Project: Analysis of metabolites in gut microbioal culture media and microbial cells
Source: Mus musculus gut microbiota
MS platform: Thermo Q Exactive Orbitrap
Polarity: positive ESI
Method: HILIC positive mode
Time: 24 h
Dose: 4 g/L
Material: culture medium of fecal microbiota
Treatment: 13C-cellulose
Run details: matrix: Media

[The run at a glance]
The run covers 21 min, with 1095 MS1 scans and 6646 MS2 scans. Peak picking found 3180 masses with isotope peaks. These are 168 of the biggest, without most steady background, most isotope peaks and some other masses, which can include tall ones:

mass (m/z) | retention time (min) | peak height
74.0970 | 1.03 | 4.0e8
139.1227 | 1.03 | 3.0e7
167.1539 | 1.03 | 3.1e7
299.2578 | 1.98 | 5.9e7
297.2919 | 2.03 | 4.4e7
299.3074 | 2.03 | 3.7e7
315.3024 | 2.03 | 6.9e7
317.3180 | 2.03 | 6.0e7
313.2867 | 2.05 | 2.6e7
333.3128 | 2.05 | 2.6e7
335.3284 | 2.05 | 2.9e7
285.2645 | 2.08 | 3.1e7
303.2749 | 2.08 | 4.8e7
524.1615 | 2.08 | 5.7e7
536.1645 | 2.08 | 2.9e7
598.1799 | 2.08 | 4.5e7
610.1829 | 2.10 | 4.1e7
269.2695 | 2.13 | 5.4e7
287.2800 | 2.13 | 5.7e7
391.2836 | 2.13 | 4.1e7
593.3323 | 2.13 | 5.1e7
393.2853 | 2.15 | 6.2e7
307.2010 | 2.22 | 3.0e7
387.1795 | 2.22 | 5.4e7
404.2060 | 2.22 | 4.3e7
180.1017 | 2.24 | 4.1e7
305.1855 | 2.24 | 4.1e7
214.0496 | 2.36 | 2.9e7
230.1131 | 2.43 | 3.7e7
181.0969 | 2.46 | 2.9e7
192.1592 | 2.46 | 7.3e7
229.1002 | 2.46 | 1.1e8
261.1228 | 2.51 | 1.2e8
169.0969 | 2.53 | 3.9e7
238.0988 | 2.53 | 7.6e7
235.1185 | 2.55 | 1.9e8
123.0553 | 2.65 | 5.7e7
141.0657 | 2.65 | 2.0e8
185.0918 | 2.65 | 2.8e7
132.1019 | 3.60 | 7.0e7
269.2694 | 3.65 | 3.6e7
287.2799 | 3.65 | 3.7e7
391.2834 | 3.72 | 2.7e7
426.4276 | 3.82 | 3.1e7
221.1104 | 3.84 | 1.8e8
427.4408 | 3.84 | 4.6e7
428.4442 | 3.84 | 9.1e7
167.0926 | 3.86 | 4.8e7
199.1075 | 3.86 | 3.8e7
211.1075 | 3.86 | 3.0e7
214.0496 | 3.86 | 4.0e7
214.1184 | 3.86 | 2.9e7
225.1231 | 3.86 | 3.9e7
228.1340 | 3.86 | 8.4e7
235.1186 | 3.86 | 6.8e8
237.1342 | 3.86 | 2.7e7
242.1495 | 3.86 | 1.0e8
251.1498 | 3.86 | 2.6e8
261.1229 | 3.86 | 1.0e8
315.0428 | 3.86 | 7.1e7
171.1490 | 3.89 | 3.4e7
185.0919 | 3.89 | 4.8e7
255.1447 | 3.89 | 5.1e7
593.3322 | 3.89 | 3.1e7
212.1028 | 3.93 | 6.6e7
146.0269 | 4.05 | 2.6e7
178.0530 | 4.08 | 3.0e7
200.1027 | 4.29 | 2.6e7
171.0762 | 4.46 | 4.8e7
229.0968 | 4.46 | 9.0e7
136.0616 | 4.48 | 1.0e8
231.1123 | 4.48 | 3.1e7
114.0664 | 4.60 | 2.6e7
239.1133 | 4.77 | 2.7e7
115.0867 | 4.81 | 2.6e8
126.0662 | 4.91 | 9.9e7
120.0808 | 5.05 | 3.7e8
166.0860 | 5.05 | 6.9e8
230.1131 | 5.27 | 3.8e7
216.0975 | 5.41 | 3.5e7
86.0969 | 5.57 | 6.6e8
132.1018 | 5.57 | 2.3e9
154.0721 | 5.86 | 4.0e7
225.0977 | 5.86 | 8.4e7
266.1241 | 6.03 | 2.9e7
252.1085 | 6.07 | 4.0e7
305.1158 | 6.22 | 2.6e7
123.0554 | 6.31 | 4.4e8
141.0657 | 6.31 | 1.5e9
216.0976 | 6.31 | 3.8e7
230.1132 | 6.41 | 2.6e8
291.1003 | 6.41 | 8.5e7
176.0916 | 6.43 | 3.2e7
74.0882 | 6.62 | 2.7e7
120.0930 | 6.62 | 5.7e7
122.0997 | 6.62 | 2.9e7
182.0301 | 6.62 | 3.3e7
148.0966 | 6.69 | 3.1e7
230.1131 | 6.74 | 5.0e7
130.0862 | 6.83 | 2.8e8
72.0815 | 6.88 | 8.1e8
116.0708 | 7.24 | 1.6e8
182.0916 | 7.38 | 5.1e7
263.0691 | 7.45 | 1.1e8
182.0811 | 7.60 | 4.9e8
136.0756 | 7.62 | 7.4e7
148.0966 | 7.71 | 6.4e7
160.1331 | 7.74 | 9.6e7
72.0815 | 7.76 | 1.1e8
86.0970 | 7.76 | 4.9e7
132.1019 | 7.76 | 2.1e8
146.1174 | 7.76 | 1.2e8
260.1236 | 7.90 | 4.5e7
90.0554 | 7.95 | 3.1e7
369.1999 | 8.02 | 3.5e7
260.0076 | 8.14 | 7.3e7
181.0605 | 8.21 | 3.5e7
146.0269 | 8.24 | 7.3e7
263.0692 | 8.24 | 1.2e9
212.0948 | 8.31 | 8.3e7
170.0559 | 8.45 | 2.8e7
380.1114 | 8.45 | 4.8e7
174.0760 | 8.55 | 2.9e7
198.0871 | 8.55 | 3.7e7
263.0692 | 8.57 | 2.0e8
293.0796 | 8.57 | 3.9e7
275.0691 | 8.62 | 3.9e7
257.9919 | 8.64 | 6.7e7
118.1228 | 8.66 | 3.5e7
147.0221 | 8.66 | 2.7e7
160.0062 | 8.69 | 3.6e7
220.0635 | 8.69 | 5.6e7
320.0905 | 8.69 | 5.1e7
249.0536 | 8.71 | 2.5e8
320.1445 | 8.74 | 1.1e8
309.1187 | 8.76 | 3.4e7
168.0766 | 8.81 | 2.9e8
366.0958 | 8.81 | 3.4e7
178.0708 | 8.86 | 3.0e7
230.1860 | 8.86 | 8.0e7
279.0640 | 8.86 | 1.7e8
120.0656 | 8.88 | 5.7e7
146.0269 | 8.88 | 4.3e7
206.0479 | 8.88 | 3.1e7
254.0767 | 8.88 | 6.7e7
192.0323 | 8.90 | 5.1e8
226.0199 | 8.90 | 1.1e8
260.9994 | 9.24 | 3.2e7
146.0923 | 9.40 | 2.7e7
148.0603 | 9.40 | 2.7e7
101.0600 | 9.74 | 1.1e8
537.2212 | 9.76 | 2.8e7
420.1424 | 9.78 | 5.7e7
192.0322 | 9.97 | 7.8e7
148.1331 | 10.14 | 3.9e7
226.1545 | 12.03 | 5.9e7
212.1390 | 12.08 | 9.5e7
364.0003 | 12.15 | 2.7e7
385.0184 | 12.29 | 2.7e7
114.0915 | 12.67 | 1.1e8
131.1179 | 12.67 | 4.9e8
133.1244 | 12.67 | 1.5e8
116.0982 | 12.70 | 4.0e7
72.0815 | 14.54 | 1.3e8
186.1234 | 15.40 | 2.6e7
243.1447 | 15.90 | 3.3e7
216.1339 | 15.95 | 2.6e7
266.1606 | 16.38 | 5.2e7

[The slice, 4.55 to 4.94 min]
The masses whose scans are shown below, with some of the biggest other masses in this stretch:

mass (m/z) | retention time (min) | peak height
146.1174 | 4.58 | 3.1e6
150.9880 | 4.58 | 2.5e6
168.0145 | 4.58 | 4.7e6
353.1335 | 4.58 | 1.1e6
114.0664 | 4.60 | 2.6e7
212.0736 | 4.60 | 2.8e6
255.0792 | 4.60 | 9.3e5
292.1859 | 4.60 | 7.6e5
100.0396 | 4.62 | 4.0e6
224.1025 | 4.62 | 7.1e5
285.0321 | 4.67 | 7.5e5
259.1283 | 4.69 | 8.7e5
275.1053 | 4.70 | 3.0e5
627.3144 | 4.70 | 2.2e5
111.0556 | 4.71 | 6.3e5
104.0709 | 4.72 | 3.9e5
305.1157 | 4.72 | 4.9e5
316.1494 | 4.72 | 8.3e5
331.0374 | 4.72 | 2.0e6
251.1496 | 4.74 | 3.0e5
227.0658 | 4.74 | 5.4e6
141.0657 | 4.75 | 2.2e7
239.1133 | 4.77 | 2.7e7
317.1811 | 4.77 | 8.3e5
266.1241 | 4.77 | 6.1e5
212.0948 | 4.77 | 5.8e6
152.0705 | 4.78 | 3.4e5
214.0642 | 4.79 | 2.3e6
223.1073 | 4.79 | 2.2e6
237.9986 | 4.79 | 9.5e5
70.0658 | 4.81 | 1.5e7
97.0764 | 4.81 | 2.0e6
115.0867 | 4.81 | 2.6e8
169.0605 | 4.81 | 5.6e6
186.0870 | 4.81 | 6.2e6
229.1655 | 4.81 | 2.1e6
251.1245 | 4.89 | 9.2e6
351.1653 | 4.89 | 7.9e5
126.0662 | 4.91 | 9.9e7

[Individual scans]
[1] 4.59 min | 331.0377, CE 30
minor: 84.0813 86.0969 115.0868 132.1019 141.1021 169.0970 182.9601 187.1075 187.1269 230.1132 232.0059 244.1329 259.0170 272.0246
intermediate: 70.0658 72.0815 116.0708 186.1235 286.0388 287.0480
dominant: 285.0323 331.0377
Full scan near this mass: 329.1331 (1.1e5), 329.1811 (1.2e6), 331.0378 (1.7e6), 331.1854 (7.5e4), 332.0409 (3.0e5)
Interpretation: Mass differences fit CO2 to 287.0480, CH2O2 to 285.0323. Low-mass fragments fit 116.0708 C5H10NO2+, 115.0868 C5H11N2O+, 86.0969 C5H12N+, 72.0815 C4H10N+, 70.0658 C4H8N+.

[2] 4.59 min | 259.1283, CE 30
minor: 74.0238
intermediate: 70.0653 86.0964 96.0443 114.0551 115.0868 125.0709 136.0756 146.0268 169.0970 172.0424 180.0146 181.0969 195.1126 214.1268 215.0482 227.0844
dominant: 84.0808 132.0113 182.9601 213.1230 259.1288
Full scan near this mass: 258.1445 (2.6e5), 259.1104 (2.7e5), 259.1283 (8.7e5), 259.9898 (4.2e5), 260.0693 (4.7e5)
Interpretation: Ion C11H19N2O5+, likely [M+H]+ of C11H18N2O5; structure open.
Peak formulas, by exact mass:
m/z 70.0653 C4H8N+ loss of C7H11NO5
m/z 74.0238 C2H4NO2+ loss of C9H15NO3
m/z 84.0808 C5H10N+ loss of C6H9NO5
m/z 86.0964 C5H12N+ loss of C6H7NO5
m/z 96.0443 C5H6NO+ loss of C6H13NO4
m/z 114.0551 C5H8NO2+ loss of C6H11NO3
m/z 115.0868 C5H11N2O+ loss of C6H8O4
m/z 125.0709 C6H9N2O+ loss of C5H10O4
m/z 136.0756 C8H10NO+ loss of C3H9NO4
m/z 169.0970 C8H13N2O2+ loss of C3H6O3
m/z 181.0969 C9H13N2O2+ loss of C2H6O3
m/z 195.1126 C10H15N2O2+ loss of CH2O2 + H2O
m/z 213.1230 C10H17N2O3+ loss of CH2O2
m/z 259.1288 C11H19N2O5+ precursor

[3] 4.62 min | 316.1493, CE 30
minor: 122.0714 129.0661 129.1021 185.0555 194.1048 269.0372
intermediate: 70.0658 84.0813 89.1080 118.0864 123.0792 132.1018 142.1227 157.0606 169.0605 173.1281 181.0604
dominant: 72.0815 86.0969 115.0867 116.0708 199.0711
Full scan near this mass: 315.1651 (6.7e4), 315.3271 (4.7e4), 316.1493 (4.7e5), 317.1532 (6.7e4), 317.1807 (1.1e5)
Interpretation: Ion C13H22N3O6+, likely [M+H]+ of C13H21N3O6; structure open.
Peak formulas, by exact mass:
m/z 70.0658 C4H8N+
m/z 72.0815 C4H10N+
m/z 84.0813 C5H10N+
m/z 86.0969 C5H12N+
m/z 89.1080 C4H13N2+
m/z 115.0867 C5H11N2O+
m/z 116.0708 C5H10NO2+
m/z 118.0864 C5H12NO2+ loss of C8H10N2O4
m/z 122.0714 C6H8N3+ loss of C7H14O6
m/z 123.0792 C6H9N3+•
m/z 129.0661 C5H9N2O2+ loss of C8H13NO4
m/z 129.1021 C6H13N2O+ loss of C7H9NO5
m/z 132.1018 C6H14NO2+ loss of C7H8N2O4
m/z 142.1227 C8H16NO+ loss of C5H6N2O5
m/z 157.0606 C6H9N2O3+ loss of C7H13NO3
m/z 169.0605 C7H9N2O3+ loss of C6H13NO3
m/z 173.1281 C8H17N2O2+ loss of C5H5NO4
m/z 181.0604 C8H9N2O3+ loss of C5H13NO3
m/z 185.0555 C7H9N2O4+ loss of C6H13NO2
m/z 199.0711 C8H11N2O4+ loss of C5H11NO2

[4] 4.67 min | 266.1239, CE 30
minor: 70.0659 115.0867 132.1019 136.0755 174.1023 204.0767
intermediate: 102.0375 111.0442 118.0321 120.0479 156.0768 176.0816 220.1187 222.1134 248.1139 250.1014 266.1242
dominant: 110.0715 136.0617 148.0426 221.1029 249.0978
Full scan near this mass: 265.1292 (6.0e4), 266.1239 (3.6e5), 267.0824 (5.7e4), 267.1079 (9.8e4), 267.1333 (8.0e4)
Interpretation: [M+H]+ of C11H15N5O3; a weak lead is NC(=O)C(Cc1cnc[nH]1)NC(=O)C1CCC(=O)N1 or something close to it.
Possible structures for C11H15N5O3 [M+H]+ (probability):
NC(=O)C(Cc1cnc[nH]1)NC(=O)C1CCC(=O)N1, p=20%
NC(=O)CCC1NC(=O)C(Cc2cnc[nH]2)NC1=O (in silico), p=3%
not listed, p=77%
Peak formulas, by exact mass:
m/z 70.0659 C4H8N+ loss of C7H8N4O3
m/z 110.0715 C5H8N3+ loss of C6H8N2O3
m/z 111.0442 C6H7O2+ loss of C5H9N5O
m/z 115.0867 C5H11N2O+ loss of C6H5N3O2
m/z 136.0617 C5H6N5+ loss of C6H10O3
m/z 136.0755 C8H10NO+ loss of C3H6N4O2
m/z 156.0768 C6H10N3O2+ loss of C5H6N2O
m/z 174.1023 C10H12N3+ loss of CH4N2O3
m/z 176.0816 C9H10N3O+ loss of C2H6N2O2
m/z 204.0767 C10H10N3O2+ loss of CH6N2O
m/z 220.1187 C10H14N5O+ loss of CH2O2
m/z 221.1029 C10H13N4O2+ loss of CH3NO
m/z 248.1139 C11H14N5O2+ loss of H2O
m/z 249.0978 C11H13N4O3+ loss of NH3
m/z 266.1242 C11H16N5O3+ precursor

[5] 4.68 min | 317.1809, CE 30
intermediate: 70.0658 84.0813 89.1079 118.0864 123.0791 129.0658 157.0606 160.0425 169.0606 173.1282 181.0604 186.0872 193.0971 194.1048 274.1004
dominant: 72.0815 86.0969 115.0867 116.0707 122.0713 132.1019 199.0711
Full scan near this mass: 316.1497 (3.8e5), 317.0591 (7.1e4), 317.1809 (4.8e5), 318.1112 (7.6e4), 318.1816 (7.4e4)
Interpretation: Ion C13H25N4O5+, likely [M+H]+ of C13H24N4O5; structure open. A better scan would help confirm this.
Peak formulas, by exact mass:
m/z 70.0658 C4H8N+
m/z 72.0815 C4H10N+
m/z 84.0813 C5H10N+
m/z 86.0969 C5H12N+
m/z 89.1079 C4H13N2+
m/z 115.0867 C5H11N2O+
m/z 116.0707 C5H10NO2+
m/z 118.0864 C5H12NO2+ loss of C8H13N3O3
m/z 122.0713 C6H8N3+ loss of C7H17NO5
m/z 123.0791 C6H9N3+•
m/z 129.0658 C5H9N2O2+ loss of C8H16N2O3
m/z 132.1019 C6H14NO2+ loss of C7H11N3O3
m/z 157.0606 C6H9N2O3+ loss of C7H16N2O2
m/z 169.0606 C7H9N2O3+ loss of C6H16N2O2
m/z 173.1282 C8H17N2O2+ loss of C5H8N2O3
m/z 186.0872 C7H12N3O3+ loss of C6H13NO2
m/z 193.0971 C10H13N2O2+
m/z 194.1048 C10H14N2O2+•
m/z 199.0711 C8H11N2O4+ loss of C5H14N2O

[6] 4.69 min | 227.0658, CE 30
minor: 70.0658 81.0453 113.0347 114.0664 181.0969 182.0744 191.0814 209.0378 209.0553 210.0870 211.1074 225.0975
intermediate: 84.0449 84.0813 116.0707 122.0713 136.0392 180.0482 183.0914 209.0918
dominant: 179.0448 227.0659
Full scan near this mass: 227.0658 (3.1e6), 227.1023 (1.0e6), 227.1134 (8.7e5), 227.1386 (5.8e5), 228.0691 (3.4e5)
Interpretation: [M+H]+ of C9H10N2O5; a weak lead is O=c1ccn2c(n1)OC1C(O)C(CO)OC12 or something close to it.
Possible structures for C9H10N2O5 [M+H]+ (probability):
O=c1ccn2c(n1)OC1C(O)C(CO)OC12, p=25%
O=c1ccn2c(n1)OC1C(CO)OC2C1O, p=5%
not listed, p=70%
Peak formulas, by exact mass:
m/z 70.0658 C4H8N+ loss of C5H3NO5
m/z 84.0449 C4H6NO+ loss of C5H5NO4
m/z 136.0392 C7H6NO2+ loss of C2H5NO3
m/z 179.0448 C8H7N2O3+ loss of CH4O2
m/z 227.0659 C9H11N2O5+ precursor

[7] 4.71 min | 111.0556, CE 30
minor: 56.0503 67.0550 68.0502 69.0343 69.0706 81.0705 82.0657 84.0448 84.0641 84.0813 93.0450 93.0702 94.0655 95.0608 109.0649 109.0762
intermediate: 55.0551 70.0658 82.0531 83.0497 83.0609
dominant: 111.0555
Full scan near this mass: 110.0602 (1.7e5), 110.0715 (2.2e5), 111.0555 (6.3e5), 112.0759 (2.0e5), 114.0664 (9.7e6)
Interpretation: Tentatively Imidazole-4-acetaldehyde, O=CCc1c[nH]cn1 (C5H6N2O, [M+H]+).
Possible structures for C5H6N2O [M+H]+ (probability):
Imidazole-4-acetaldehyde, O=CCc1c[nH]cn1, p=64%
1,2-dihydropyrazine-2-carbaldehyde, O=CC1C=NC=CN1, p=4%
not listed, p=32%
Peak formulas, by exact mass:
m/z 55.0551 C4H7+ loss of CN2O
m/z 56.0503 C3H6N+ loss of C2HNO
m/z 68.0502 C4H6N+ loss of HNCO
m/z 69.0343 C4H5O+ loss of CH2N2
m/z 83.0609 C4H7N2+ loss of CO
m/z 84.0448 C4H6NO+ loss of HCN
m/z 93.0450 C5H5N2+ loss of H2O
m/z 111.0555 C5H7N2O+ precursor

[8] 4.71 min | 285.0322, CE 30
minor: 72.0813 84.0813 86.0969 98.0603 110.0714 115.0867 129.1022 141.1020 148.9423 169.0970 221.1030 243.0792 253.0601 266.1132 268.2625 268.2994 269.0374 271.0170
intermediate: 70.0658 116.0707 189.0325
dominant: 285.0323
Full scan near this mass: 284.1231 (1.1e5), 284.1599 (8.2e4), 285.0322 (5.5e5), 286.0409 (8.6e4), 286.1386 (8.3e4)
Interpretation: Low-mass fragments fit 84.0813 C5H10N+, 72.0813 C4H10N+, 70.0658 C4H8N+.

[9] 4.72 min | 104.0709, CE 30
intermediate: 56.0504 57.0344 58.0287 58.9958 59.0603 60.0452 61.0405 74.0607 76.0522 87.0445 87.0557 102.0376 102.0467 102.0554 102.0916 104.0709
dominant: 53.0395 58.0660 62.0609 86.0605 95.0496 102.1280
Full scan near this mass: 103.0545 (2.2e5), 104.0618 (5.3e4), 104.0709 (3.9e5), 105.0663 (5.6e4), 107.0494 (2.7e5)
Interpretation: Tentative composition C4H10NO2+. A better scan would help confirm this.

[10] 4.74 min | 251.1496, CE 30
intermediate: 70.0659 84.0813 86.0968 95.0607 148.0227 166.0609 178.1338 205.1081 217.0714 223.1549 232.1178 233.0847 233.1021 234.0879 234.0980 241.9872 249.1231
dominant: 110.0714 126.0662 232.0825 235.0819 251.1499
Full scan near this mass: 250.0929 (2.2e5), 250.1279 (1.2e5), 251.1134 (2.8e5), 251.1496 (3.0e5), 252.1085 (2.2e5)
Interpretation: Tentative composition C12H19N4O2+. May be an in-source fragment. The spectrum may be mixed.
Peak formulas, by exact mass:
m/z 70.0659 C4H8N+ loss of C8H11N3O2
m/z 84.0813 C5H10N+ loss of C7H9N3O2
m/z 86.0968 C5H12N+ loss of C7H7N3O2
m/z 95.0607 C5H7N2+ loss of C7H12N2O2
m/z 110.0714 C5H8N3+ loss of C7H11NO2
m/z 126.0662 C5H8N3O+ loss of C7H11NO
m/z 166.0609 C7H8N3O2+ loss of C5H11N
m/z 178.1338 C10H16N3+ loss of C2H3NO2
m/z 205.1081 C10H13N4O+ loss of C2H6O
m/z 223.1549 C11H19N4O+ loss of CO
m/z 251.1499 C12H19N4O2+ precursor

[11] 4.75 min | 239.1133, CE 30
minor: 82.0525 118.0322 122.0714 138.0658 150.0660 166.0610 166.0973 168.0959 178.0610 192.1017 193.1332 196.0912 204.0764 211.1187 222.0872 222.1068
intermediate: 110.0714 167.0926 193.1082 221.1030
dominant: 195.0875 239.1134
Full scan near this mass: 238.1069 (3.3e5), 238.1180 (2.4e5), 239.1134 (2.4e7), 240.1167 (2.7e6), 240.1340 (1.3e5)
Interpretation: Ion C10H15N4O3+, likely [M+H]+ of C10H14N4O3; structure open. Class: Carboxylic acids and derivatives.
Possible structures for C10H14N4O3 [M+H]+ (probability):
CC(O)C1NC(=O)C(Cc2cnc[nH]2)NC1=O (in silico), p=16%
not listed, p=84%
Peak formulas, by exact mass:
m/z 110.0714 C5H8N3+ loss of C5H7NO3
m/z 122.0714 C6H8N3+ loss of C4H7NO3
m/z 150.0660 C7H8N3O+ loss of C3H7NO2
m/z 166.0610 C7H8N3O2+ loss of C3H7NO
m/z 167.0926 C7H11N4O+ loss of C3H4O2
m/z 178.0610 C8H8N3O2+ loss of C2H7NO
m/z 193.1082 C9H13N4O+ loss of CH2O2
m/z 195.0875 C8H11N4O2+ loss of C2H4O
m/z 211.1187 C9H15N4O2+ loss of CO
m/z 221.1030 C10H13N4O2+ loss of H2O
m/z 239.1134 C10H15N4O3+ precursor

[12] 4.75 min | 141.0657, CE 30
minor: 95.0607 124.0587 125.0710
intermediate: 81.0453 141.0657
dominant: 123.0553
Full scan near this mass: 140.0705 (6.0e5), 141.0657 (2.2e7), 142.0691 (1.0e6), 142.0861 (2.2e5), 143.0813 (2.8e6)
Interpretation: Tentatively imidazole propionate, O=C(O)CCc1c[nH]cn1 (C6H8N2O2, [M+H]+).
Possible structures for C6H8N2O2 [M+H]+ (probability):
imidazole propionate, O=C(O)CCc1c[nH]cn1, p=53%
2-(1,2-dihydropyrazin-2-yl)acetic acid, O=C(O)CC1C=NC=CN1, p=5%
not listed, p=42%
Peak formulas, by exact mass:
m/z 81.0453 C4H5N2+ loss of C2H4O2
m/z 95.0607 C5H7N2+ loss of CH2O2
m/z 123.0553 C6H7N2O+ loss of H2O
m/z 141.0657 C6H9N2O2+ precursor

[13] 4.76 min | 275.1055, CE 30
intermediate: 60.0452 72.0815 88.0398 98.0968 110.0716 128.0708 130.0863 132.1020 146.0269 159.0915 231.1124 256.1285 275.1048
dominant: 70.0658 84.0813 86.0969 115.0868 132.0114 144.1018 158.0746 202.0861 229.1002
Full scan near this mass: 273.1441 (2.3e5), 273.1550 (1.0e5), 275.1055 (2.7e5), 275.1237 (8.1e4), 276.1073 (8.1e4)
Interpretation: Mass differences fit CH2O2 to 229.1002. Low-mass fragments fit 159.0915 C10H11N2+, 115.0868 C5H11N2O+, 98.0968 C6H12N+, 88.0398 C3H6NO2+, 86.0969 C5H12N+, 84.0813 C5H10N+, 72.0815 C4H10N+, 70.0658 C4H8N+, 60.0452 C2H6NO+.

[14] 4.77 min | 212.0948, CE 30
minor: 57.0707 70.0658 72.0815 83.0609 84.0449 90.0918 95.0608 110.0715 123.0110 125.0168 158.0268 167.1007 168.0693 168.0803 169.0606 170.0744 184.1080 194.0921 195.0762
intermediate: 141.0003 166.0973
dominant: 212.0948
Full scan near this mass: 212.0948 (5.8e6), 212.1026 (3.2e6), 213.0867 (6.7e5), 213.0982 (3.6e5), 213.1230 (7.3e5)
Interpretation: Tentative composition C7H18NO4S+. The call may need more than this one scan.

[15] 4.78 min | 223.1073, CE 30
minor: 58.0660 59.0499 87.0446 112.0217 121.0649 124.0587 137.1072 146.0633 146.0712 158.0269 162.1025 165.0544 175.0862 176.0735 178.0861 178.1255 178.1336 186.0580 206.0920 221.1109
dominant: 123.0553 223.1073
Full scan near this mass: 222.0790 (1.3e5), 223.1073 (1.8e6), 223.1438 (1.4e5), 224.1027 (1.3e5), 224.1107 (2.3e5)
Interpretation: Ion formula C11H15N2O3+; adduct and structure open. This ion alone may not settle the call.
Peak formulas, by exact mass:
m/z 59.0499 C3H7O+ loss of C8H8N2O2
m/z 87.0446 C4H7O2+ loss of C7H8N2O
m/z 123.0553 C6H7N2O+ loss of C5H8O2
m/z 137.1072 C8H13N2+ loss of C3H2O3
m/z 165.0544 C9H9O3+ loss of C2H6N2
m/z 175.0862 C10H11N2O+ loss of CH4O2
m/z 178.0861 C10H12NO2+ loss of CH3NO
m/z 223.1073 C11H15N2O3+ precursor

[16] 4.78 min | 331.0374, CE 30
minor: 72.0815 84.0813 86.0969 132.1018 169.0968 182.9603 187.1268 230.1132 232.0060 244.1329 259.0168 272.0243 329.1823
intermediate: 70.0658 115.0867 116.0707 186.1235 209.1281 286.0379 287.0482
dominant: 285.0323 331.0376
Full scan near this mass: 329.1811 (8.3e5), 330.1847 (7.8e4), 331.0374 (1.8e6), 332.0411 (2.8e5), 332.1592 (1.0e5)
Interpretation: Mass differences fit CO2 to 287.0482, CH2O2 to 285.0323. Low-mass fragments fit 116.0707 C5H10NO2+, 115.0867 C5H11N2O+, 86.0969 C5H12N+, 84.0813 C5H10N+, 72.0815 C4H10N+, 70.0658 C4H8N+.

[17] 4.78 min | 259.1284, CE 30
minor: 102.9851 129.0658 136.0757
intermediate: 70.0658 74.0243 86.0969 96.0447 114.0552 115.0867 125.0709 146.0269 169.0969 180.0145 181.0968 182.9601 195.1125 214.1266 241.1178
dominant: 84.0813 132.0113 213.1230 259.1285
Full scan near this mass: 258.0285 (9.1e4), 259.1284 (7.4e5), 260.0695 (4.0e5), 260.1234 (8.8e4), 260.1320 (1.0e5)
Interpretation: Ion C11H19N2O5+, likely [M+H]+ of C11H18N2O5; structure open.
Peak formulas, by exact mass:
m/z 70.0658 C4H8N+ loss of C7H11NO5
m/z 74.0243 C2H4NO2+ loss of C9H15NO3
m/z 84.0813 C5H10N+ loss of C6H9NO5
m/z 86.0969 C5H12N+ loss of C6H7NO5
m/z 96.0447 C5H6NO+ loss of C6H13NO4
m/z 114.0552 C5H8NO2+ loss of C6H11NO3
m/z 115.0867 C5H11N2O+ loss of C6H8O4
m/z 125.0709 C6H9N2O+ loss of C5H10O4
m/z 129.0658 C5H9N2O2+ loss of C6H10O3
m/z 136.0757 C8H10NO+ loss of C3H9NO4
m/z 169.0969 C8H13N2O2+ loss of C3H6O3
m/z 181.0968 C9H13N2O2+ loss of C2H6O3
m/z 195.1125 C10H15N2O2+ loss of CH2O2 + H2O
m/z 213.1230 C10H17N2O3+ loss of CH2O2
m/z 241.1178 C11H17N2O4+ loss of H2O
m/z 259.1285 C11H19N2O5+ precursor

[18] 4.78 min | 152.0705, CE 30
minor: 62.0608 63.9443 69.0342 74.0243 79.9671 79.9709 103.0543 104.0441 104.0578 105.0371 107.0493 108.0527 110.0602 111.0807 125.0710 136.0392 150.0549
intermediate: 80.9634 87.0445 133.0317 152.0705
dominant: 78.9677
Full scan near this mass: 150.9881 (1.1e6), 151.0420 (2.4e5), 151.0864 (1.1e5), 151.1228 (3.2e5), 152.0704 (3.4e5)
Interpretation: Ion formula C8H10NO2+; adduct and structure open. Some main peaks are unassigned, so the spectrum may be mixed.

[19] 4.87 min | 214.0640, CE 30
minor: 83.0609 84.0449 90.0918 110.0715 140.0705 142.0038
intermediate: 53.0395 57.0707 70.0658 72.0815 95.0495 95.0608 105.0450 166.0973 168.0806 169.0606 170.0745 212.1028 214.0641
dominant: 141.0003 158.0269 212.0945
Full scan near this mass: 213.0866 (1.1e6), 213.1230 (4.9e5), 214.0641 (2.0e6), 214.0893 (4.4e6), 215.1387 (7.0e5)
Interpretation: Ion C8H12N3O2S+, likely [M+H]+ of C8H11N3O2S; structure open. A better scan would help confirm this. The spectrum may be mixed.
Peak formulas, by exact mass:
m/z 53.0395 C4H5+ loss of C4H7N3O2S
m/z 57.0707 C4H9+ loss of C4H3N3O2S
m/z 70.0658 C4H8N+ loss of C4H4N2O2S
m/z 72.0815 C4H10N+ loss of C4H2N2O2S
m/z 83.0609 C4H7N2+ loss of C4H5NO2S
m/z 84.0449 C4H6NO+ loss of C4H6N2OS
m/z 95.0495 C6H7O+ loss of C2H5N3OS
m/z 95.0608 C5H7N2+ loss of C3H5NO2S
m/z 105.0450 C6H5N2+ loss of C2H7NO2S
m/z 110.0715 C5H8N3+ loss of C3H4O2S
m/z 140.0705 C7H10NO2+ loss of CH2N2S
m/z 141.0003 C6H5O2S+ loss of C2H7N3
m/z 158.0269 C6H8NO2S+ loss of C2H4N2
m/z 166.0973 C8H12N3O+ loss of OS
m/z 170.0745 C7H12N3S+ loss of CO2
m/z 214.0641 C8H12N3O2S+ precursor

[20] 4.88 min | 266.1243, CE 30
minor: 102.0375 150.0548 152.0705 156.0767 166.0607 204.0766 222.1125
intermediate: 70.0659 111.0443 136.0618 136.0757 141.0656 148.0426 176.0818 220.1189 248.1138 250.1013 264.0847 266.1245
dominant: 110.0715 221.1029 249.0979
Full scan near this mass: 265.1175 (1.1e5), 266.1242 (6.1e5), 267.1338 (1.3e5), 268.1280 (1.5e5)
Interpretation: [M+H]+ of C11H15N5O3; a weak lead is NC(=O)C(Cc1cnc[nH]1)NC(=O)C1CCC(=O)N1 or something close to it.
Possible structures for C11H15N5O3 [M+H]+ (probability):
NC(=O)C(Cc1cnc[nH]1)NC(=O)C1CCC(=O)N1, p=20%
NC(=O)CCC1NC(=O)C(Cc2cnc[nH]2)NC1=O (in silico), p=3%
not listed, p=77%
Peak formulas, by exact mass:
m/z 70.0659 C4H8N+ loss of C7H8N4O3
m/z 110.0715 C5H8N3+ loss of C6H8N2O3
m/z 111.0443 C6H7O2+ loss of C5H9N5O
m/z 136.0618 C5H6N5+ loss of C6H10O3
m/z 136.0757 C8H10NO+ loss of C3H6N4O2
m/z 141.0656 C6H9N2O2+ loss of C5H7N3O
m/z 150.0548 C8H8NO2+ loss of C3H8N4O
m/z 152.0705 C8H10NO2+ loss of C3H6N4O
m/z 156.0767 C6H10N3O2+ loss of C5H6N2O
m/z 166.0607 C7H8N3O2+ loss of C4H8N2O
m/z 176.0818 C9H10N3O+ loss of C2H6N2O2
m/z 204.0766 C10H10N3O2+ loss of CH6N2O
m/z 220.1189 C10H14N5O+ loss of CH2O2
m/z 221.1029 C10H13N4O2+ loss of CH3NO
m/z 248.1138 C11H14N5O2+ loss of H2O
m/z 249.0979 C11H13N4O3+ loss of NH3
m/z 266.1245 C11H16N5O3+ precursor

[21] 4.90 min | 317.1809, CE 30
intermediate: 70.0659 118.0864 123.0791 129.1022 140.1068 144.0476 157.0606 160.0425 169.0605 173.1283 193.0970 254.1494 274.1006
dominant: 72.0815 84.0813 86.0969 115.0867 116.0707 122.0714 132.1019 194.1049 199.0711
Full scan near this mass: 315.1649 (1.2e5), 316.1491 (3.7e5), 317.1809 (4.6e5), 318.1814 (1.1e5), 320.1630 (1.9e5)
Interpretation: Ion C13H25N4O5+, likely [M+H]+ of C13H24N4O5; structure open. A better scan would help confirm this.
Peak formulas, by exact mass:
m/z 70.0659 C4H8N+
m/z 72.0815 C4H10N+
m/z 84.0813 C5H10N+
m/z 86.0969 C5H12N+
m/z 115.0867 C5H11N2O+
m/z 116.0707 C5H10NO2+
m/z 118.0864 C5H12NO2+ loss of C8H13N3O3
m/z 122.0714 C6H8N3+ loss of C7H17NO5
m/z 123.0791 C6H9N3+•
m/z 129.1022 C6H13N2O+ loss of C7H12N2O4
m/z 132.1019 C6H14NO2+ loss of C7H11N3O3
m/z 140.1068 C8H14NO+ loss of C5H11N3O4
m/z 157.0606 C6H9N2O3+ loss of C7H16N2O2
m/z 169.0605 C7H9N2O3+ loss of C6H16N2O2
m/z 173.1283 C8H17N2O2+ loss of C5H8N2O3
m/z 193.0970 C10H13N2O2+
m/z 194.1049 C10H14N2O2+•
m/z 199.0711 C8H11N2O4+ loss of C5H14N2O
m/z 254.1494 C12H20N3O3+ loss of CH5NO2

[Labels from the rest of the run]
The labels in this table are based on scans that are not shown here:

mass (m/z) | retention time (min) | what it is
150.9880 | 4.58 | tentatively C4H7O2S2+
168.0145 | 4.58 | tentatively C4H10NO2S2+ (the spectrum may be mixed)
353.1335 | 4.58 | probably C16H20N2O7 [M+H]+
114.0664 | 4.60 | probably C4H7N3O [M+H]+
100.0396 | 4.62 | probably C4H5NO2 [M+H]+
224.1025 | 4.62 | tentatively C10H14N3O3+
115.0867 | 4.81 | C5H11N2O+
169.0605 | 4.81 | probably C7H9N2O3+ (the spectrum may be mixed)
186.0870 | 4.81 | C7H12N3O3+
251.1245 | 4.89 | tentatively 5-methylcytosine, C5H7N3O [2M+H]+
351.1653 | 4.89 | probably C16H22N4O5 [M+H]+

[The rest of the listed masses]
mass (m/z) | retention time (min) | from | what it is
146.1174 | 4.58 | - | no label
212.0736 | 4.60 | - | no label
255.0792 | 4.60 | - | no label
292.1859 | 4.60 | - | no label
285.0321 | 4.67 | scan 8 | no label
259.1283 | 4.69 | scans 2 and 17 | probably C11H18N2O5 [M+H]+
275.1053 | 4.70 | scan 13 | no label
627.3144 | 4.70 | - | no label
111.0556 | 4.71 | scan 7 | tentatively Imidazole-4-acetaldehyde, C5H6N2O [M+H]+
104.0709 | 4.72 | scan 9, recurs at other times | tentatively C4H10NO2+ (perhaps background, or a peak's tail)
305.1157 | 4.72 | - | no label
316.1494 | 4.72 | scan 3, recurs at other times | probably C13H21N3O6 [M+H]+ (perhaps background, or a peak's tail)
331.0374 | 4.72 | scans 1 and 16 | no label
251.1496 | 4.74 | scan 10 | tentatively C12H19N4O2+ (the spectrum may be mixed)
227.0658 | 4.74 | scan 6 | tentatively O=c1ccn2c(n1)OC1C(O)C(CO)OC12 or an isomer, C9H10N2O5 [M+H]+
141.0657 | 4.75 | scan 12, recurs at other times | tentatively imidazole propionate, C6H8N2O2 [M+H]+ (perhaps background, or a peak's tail)
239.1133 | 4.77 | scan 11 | probably C10H14N4O3 [M+H]+
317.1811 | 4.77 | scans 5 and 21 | probably C13H24N4O5 [M+H]+
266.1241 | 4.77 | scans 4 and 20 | tentatively NC(=O)C(Cc1cnc[nH]1)NC(=O)C1CCC(=O)N1 or an isomer, C11H15N5O3 [M+H]+
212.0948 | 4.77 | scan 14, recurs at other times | tentatively C7H18NO4S+ (perhaps background, or a peak's tail)
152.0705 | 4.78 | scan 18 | probably C8H10NO2+ (the spectrum may be mixed)
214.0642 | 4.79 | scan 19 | probably C8H11N3O2S [M+H]+ (the spectrum may be mixed)
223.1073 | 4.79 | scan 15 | probably C11H15N2O3+
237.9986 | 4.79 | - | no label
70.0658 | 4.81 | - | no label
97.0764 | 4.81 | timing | probably [M+H-H2O]+ of the molecule that gives 115.0867 (C5H10N2O)
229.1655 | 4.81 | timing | probably [2M+H]+ of the molecule that gives 115.0867 (C5H10N2O)
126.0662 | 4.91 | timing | probably [M+H]+ of the molecule that gives 251.1245 (tentatively 5-methylcytosine)

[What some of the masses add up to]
- At 4.81 min, 3 masses probably come from one molecule, C5H10N2O: 115.0867 [M+H]+, 97.0764 [M+H-H2O]+ and 229.1655 [2M+H]+.
- At 4.89 min, 2 masses probably come from one molecule, tentatively 5-methylcytosine (C5H7N3O): 251.1245 [2M+H]+ and 126.0662 [M+H]+.